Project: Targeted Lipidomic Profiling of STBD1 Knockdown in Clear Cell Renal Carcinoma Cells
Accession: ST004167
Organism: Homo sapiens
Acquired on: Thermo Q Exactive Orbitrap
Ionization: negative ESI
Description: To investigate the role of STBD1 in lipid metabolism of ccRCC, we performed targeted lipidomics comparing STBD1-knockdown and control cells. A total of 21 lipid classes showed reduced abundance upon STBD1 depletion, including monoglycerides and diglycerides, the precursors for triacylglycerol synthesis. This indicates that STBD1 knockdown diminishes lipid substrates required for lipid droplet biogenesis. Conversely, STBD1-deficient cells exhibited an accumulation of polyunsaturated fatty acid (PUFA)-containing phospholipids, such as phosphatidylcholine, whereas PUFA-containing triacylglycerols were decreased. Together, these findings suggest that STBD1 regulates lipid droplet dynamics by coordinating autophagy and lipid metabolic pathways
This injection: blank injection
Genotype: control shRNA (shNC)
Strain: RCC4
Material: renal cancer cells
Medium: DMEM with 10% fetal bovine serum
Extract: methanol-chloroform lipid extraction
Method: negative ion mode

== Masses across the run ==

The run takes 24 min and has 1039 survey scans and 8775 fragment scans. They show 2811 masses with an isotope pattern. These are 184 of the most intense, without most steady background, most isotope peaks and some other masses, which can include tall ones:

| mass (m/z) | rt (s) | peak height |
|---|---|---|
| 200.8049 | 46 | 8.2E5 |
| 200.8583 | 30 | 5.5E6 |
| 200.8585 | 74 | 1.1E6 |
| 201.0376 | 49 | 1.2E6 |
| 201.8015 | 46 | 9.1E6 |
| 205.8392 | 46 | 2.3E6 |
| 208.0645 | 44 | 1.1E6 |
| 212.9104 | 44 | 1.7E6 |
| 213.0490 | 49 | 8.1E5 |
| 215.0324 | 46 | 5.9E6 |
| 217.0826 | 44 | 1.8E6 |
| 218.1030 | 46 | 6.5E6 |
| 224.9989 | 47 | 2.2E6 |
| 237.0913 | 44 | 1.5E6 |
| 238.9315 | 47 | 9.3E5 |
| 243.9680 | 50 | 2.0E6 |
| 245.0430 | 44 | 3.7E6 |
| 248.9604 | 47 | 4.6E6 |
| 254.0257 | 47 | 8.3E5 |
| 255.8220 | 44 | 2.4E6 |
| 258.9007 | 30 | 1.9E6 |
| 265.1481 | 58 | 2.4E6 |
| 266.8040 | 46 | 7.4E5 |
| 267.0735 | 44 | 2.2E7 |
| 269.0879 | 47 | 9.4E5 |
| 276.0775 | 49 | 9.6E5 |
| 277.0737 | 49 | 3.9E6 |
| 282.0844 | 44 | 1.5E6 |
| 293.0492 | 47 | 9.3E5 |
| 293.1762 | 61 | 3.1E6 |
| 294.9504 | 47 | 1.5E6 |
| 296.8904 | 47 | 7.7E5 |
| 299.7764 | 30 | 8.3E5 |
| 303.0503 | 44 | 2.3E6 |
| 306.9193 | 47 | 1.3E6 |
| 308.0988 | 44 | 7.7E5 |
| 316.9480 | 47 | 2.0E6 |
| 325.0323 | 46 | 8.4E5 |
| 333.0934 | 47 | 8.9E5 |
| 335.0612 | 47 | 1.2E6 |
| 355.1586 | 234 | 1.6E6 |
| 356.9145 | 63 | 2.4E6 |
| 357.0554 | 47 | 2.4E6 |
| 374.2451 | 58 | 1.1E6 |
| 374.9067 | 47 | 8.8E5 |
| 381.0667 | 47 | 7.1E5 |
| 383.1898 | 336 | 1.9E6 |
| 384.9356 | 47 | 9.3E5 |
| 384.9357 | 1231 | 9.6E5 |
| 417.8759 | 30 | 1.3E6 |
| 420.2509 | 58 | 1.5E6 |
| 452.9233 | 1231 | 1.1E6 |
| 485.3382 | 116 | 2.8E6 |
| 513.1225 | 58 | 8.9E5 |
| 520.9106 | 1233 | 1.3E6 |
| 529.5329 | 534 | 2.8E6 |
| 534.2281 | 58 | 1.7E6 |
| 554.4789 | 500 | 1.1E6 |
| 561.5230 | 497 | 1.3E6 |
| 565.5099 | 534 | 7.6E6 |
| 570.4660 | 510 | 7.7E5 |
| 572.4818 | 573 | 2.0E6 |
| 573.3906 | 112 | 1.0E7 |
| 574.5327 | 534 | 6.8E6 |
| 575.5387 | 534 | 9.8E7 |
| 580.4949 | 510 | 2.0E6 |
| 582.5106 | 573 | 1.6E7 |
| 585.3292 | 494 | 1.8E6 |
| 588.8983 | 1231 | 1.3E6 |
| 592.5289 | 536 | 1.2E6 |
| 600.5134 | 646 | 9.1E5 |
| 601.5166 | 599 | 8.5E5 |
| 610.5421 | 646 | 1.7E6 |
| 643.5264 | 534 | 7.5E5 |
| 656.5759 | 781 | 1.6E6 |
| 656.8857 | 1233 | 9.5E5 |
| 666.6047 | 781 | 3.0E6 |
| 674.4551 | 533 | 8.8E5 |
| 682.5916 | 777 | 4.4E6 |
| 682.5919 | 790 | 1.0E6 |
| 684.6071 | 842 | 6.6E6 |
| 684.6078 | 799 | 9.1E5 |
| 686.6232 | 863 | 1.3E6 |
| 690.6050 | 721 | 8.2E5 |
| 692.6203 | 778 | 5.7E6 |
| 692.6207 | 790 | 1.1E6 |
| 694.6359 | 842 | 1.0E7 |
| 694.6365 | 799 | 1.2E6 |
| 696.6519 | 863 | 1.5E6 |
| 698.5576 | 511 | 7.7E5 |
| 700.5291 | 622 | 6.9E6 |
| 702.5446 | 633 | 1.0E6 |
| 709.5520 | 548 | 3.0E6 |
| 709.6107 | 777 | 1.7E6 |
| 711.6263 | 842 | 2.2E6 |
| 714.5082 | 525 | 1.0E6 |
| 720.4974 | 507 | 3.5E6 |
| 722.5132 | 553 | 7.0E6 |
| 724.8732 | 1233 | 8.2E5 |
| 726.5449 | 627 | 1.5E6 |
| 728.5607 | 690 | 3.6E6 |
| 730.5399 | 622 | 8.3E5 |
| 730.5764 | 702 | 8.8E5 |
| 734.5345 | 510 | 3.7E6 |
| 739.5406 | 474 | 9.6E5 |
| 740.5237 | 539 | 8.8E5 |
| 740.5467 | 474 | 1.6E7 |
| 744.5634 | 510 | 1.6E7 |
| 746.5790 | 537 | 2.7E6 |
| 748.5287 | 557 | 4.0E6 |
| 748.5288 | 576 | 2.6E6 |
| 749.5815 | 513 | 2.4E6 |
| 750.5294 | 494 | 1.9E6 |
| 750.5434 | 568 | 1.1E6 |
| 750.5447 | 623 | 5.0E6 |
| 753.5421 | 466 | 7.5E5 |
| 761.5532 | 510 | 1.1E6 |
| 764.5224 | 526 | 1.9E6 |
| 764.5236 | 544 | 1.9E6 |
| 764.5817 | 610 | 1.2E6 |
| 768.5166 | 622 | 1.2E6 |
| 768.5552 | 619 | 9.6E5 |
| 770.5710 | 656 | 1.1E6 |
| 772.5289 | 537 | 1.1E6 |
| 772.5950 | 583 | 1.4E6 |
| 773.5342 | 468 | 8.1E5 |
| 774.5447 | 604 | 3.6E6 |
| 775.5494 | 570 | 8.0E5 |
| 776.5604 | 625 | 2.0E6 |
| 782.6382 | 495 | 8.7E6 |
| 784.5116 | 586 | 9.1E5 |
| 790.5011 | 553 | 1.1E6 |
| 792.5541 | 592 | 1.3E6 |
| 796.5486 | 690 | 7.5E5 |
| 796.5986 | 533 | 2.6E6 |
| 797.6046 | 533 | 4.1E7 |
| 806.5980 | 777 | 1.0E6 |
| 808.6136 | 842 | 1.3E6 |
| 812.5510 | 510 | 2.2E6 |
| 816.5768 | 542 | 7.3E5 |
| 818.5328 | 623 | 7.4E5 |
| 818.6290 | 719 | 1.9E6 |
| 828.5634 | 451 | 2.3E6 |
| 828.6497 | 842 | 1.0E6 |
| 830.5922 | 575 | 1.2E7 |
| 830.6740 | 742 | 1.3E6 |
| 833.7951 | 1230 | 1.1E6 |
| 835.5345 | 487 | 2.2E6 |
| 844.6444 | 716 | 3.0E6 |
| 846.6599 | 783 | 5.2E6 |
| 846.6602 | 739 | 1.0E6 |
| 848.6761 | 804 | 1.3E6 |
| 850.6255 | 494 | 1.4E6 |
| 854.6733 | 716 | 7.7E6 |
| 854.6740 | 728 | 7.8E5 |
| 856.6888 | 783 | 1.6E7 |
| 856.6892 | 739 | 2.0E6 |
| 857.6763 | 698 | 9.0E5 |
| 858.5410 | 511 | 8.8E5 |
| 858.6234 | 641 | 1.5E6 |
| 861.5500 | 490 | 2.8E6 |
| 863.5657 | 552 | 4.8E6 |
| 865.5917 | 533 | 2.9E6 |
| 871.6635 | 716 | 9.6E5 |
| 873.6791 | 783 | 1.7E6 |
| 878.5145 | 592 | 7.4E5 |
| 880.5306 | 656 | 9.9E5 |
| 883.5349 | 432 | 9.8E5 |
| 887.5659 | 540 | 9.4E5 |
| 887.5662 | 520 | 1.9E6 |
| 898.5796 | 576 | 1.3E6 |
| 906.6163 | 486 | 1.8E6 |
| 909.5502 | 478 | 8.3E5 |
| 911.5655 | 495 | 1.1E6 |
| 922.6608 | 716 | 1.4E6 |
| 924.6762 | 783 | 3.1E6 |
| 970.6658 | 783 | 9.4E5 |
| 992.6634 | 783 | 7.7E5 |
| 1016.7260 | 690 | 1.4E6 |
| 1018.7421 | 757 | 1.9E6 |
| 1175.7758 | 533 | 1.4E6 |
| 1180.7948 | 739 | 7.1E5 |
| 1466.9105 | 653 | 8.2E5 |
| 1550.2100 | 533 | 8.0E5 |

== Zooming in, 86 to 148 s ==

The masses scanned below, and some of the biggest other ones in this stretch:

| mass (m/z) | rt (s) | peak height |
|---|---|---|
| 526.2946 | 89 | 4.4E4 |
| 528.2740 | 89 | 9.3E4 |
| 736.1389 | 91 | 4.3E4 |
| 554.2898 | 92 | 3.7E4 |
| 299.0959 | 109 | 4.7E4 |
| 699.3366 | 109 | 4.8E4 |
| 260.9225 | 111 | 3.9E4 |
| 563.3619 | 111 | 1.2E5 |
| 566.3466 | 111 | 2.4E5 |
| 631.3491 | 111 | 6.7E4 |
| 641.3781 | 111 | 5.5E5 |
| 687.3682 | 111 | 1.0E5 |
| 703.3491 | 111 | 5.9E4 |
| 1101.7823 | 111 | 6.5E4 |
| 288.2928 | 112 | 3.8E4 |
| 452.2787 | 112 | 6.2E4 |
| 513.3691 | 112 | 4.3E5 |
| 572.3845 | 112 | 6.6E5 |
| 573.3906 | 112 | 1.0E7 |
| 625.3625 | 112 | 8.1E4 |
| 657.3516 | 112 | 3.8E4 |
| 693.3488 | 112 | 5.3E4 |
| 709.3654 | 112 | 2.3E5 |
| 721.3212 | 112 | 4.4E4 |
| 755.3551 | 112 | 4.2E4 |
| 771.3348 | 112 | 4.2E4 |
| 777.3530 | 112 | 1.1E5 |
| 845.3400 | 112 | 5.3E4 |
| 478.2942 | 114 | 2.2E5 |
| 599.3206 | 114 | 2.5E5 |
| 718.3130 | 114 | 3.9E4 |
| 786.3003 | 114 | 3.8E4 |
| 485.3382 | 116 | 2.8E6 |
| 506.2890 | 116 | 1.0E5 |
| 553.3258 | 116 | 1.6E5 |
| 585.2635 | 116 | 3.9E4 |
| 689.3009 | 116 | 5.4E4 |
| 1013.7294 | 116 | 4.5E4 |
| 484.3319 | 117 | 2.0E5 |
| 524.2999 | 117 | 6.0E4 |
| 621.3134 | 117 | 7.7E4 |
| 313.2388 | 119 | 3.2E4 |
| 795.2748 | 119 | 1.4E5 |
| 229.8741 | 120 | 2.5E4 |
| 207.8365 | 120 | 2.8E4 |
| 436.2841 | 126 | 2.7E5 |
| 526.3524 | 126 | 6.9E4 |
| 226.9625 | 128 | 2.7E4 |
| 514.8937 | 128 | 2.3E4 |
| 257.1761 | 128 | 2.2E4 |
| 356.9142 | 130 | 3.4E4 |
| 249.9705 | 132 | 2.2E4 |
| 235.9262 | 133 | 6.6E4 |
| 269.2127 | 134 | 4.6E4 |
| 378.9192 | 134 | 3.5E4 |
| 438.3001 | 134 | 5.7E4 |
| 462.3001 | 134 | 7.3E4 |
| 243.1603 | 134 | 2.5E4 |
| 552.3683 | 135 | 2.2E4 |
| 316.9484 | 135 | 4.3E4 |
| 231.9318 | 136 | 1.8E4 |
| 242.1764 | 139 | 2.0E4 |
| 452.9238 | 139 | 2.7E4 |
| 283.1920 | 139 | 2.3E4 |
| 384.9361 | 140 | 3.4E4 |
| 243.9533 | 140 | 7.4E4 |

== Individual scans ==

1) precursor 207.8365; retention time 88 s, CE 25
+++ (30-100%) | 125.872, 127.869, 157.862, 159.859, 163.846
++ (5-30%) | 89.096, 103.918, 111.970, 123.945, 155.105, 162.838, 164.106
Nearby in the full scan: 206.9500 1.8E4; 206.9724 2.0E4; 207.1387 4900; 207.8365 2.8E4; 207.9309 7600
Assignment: Reads as inorganic or metal-containing ion.

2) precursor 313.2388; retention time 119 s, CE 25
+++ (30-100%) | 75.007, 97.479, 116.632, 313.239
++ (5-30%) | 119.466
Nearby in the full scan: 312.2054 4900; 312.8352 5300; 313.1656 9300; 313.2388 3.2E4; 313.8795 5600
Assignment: The ion is C18H33O4-. A better scan would help confirm this. Much of the strong signal is not assigned to this ion.

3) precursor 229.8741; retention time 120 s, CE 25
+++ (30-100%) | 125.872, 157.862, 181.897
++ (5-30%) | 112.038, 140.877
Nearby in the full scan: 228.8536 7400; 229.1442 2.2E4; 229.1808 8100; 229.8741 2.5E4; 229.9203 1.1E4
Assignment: Reads as inorganic or metal-containing ion.

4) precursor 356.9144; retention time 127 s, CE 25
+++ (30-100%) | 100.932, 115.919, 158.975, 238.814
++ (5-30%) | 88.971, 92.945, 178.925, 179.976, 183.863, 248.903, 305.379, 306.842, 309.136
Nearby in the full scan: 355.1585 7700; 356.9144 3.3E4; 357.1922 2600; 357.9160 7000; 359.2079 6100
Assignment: Reads as inorganic or metal-containing ion.

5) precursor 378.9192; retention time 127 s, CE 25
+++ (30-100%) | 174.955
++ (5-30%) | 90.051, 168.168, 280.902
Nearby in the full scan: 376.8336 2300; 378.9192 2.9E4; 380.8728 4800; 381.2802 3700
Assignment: Reads as inorganic or metal-containing ion.

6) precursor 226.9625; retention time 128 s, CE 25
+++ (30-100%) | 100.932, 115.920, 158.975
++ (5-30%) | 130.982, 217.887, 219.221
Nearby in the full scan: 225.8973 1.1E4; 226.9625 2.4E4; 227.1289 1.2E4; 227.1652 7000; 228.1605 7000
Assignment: Reads as inorganic or metal-containing ion. The spectrum may be mixed.

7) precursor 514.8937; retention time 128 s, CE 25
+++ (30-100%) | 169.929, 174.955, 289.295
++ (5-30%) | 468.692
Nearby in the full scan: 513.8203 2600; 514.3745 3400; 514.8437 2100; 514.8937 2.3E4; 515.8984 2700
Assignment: Reads as inorganic or metal-containing ion.

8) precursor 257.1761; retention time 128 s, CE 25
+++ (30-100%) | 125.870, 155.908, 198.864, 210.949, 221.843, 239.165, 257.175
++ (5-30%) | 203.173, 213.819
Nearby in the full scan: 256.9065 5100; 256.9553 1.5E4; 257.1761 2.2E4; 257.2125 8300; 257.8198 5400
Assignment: Reads as inorganic or metal-containing ion. The spectrum may be mixed.

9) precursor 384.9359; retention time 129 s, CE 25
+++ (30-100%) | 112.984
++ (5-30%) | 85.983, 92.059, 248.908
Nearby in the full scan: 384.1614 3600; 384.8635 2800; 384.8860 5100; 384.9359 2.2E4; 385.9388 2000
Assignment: Reads as inorganic or metal-containing ion.

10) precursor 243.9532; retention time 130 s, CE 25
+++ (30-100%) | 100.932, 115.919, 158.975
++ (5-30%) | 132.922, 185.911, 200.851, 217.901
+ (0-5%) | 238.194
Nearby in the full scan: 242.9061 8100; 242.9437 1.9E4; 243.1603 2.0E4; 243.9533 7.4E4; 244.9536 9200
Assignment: Reads as inorganic or metal-containing ion.

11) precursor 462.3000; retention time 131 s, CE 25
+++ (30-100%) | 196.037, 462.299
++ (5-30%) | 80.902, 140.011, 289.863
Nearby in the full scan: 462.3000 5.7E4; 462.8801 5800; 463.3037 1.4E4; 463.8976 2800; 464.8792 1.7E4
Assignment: Ion C23H45NO6P-, likely [M-H]- of C23H46NO6P; structure open. Class: Glycerophospholipids. A better scan would help confirm this.
Assigned peaks: 462.299 C23H45NO6P- (precursor); 196.037 C5H11NO5P-

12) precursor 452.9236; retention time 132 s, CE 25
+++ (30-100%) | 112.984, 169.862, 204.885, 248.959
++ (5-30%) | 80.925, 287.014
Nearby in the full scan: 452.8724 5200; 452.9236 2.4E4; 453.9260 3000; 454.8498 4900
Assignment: Reads as inorganic or metal-containing ion.

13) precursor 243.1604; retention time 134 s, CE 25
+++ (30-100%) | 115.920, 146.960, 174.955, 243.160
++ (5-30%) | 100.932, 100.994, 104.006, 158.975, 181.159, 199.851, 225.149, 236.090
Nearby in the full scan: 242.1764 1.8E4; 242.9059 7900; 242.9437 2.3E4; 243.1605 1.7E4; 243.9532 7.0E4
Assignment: Tentative composition C13H23O4-. Much of the strong signal is not assigned to this ion. The spectrum may be mixed.

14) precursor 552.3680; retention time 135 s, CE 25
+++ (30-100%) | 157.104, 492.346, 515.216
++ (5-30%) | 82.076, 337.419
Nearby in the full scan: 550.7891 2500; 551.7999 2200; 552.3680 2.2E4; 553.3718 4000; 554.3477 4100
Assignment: Tentative composition C27H55NO8P-. A better scan would help confirm this.

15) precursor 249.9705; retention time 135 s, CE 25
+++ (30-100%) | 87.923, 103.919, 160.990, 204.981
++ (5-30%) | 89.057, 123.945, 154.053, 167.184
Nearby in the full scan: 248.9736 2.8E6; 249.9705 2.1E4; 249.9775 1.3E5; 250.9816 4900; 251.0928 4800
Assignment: Reads as inorganic or metal-containing ion. The spectrum may be mixed.

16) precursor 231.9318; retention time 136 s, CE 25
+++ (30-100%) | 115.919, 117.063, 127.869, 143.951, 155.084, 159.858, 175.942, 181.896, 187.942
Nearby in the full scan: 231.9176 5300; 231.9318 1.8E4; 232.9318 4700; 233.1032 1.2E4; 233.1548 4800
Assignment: Reads as inorganic or metal-containing ion.

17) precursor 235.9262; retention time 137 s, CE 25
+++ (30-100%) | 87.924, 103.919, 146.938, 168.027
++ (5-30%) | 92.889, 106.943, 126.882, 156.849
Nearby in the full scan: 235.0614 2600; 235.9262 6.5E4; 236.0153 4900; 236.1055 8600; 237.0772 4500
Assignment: Reads as inorganic or metal-containing ion.

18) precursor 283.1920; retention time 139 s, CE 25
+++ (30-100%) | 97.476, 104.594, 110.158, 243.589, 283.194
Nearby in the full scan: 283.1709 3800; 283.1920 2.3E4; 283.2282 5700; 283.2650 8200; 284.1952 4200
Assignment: Tentative composition C16H27O4-. A better scan would help confirm this. Much of the strong signal is not assigned to this ion. The spectrum may be mixed.

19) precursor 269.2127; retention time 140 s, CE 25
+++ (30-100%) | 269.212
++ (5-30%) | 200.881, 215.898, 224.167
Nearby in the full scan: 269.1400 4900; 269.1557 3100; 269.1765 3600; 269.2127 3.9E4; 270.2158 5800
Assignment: The ion is C16H29O3-. A better scan would help confirm this.

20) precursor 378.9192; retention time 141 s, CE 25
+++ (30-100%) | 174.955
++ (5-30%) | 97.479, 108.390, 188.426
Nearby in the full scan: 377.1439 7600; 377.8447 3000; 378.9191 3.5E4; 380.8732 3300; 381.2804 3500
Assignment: Reads as inorganic or metal-containing ion. A better scan would help confirm this.

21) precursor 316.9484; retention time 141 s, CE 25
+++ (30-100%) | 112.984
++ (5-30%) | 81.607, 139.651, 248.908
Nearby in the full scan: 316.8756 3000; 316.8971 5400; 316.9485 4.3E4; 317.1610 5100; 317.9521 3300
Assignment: Reads as inorganic or metal-containing ion.

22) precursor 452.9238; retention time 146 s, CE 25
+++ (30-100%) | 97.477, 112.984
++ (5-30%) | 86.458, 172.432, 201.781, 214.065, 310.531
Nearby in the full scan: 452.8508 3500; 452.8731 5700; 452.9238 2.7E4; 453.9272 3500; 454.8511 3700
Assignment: Reads as inorganic or metal-containing ion. A better scan would help confirm this.

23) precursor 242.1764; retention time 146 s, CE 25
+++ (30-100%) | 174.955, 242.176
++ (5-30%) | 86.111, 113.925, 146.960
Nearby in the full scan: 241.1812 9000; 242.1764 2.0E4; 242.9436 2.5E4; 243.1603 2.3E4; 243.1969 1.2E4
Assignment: Reads as inorganic or metal-containing ion. A better scan would help confirm this.

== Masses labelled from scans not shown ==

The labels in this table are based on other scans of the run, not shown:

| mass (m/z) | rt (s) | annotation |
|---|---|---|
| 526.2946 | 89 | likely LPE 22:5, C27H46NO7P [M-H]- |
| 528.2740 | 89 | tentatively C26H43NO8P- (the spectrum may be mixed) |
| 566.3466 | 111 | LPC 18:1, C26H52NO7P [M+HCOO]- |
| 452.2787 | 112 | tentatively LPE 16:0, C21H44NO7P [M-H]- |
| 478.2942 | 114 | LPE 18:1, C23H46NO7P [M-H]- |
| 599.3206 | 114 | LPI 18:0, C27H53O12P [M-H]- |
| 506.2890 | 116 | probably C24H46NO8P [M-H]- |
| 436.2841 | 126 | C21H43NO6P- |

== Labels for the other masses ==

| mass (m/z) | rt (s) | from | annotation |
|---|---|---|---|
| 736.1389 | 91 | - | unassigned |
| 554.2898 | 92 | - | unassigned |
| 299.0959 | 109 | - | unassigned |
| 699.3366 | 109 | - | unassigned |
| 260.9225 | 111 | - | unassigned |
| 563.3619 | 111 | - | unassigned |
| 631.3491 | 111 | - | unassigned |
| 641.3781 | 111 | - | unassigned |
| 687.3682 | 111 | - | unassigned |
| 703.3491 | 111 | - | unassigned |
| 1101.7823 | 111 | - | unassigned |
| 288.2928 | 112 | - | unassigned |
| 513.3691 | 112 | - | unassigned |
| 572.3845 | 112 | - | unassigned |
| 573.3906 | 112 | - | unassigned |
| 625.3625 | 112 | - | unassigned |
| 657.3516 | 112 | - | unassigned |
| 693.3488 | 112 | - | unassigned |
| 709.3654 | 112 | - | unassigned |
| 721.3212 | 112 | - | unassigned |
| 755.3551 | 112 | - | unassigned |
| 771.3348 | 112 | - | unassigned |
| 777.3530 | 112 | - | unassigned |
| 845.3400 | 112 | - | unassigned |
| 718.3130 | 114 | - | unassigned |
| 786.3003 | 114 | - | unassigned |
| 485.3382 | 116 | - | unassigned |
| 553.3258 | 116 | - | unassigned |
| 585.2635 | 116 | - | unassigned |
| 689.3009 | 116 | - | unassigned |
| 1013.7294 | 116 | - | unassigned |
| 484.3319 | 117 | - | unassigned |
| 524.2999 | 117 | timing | probably [M+HCOO]- of the molecule that gives 478.2942 (LPE 18:1) |
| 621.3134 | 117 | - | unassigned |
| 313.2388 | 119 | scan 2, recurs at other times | probably C18H33O4- (the spectrum may be mixed) (perhaps background, or a peak's tail) |
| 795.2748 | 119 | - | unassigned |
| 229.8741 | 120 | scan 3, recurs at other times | probably an inorganic or metal-containing ion (perhaps background, or a peak's tail) |
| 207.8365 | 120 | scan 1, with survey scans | probably an isotope peak of 205.8395 |
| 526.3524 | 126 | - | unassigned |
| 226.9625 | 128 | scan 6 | probably an inorganic or metal-containing ion |
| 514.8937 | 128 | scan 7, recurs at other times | probably an inorganic or metal-containing ion (perhaps background, or a peak's tail) |
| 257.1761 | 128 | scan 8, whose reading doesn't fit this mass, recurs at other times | unassigned (perhaps background, or a peak's tail) |
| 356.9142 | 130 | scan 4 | probably an inorganic or metal-containing ion |
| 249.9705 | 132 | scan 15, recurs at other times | probably an inorganic or metal-containing ion (perhaps background, or a peak's tail) |
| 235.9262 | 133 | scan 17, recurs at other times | probably an inorganic or metal-containing ion (perhaps background, or a peak's tail) |
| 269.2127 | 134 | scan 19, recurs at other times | probably C16H29O3- (perhaps background, or a peak's tail) |
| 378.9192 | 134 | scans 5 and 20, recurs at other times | probably an inorganic or metal-containing ion (perhaps background, or a peak's tail) |
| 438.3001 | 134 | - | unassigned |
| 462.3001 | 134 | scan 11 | probably C23H46NO6P [M-H]- |
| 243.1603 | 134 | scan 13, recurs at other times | tentatively C13H23O4- (the spectrum may be mixed) (perhaps background, or a peak's tail) |
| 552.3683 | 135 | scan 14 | tentatively C27H55NO8P- |
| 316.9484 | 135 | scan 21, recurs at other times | probably an inorganic or metal-containing ion (perhaps background, or a peak's tail) |
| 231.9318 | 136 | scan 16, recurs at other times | probably an inorganic or metal-containing ion (perhaps background, or a peak's tail) |
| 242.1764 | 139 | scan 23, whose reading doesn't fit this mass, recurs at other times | unassigned (perhaps background, or a peak's tail) |
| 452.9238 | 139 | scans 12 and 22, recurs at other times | probably an inorganic or metal-containing ion (perhaps background, or a peak's tail) |
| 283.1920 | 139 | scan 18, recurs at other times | tentatively C16H27O4- (the spectrum may be mixed) (perhaps background, or a peak's tail) |
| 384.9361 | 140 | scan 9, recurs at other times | probably an inorganic or metal-containing ion (perhaps background, or a peak's tail) |
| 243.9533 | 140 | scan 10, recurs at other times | probably an inorganic or metal-containing ion (perhaps background, or a peak's tail) |

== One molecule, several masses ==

- At 114 s, 2 masses probably come from one molecule, LPE 18:1 (C23H46NO7P): 478.2942 [M-H]- and 524.2999 [M+HCOO]-.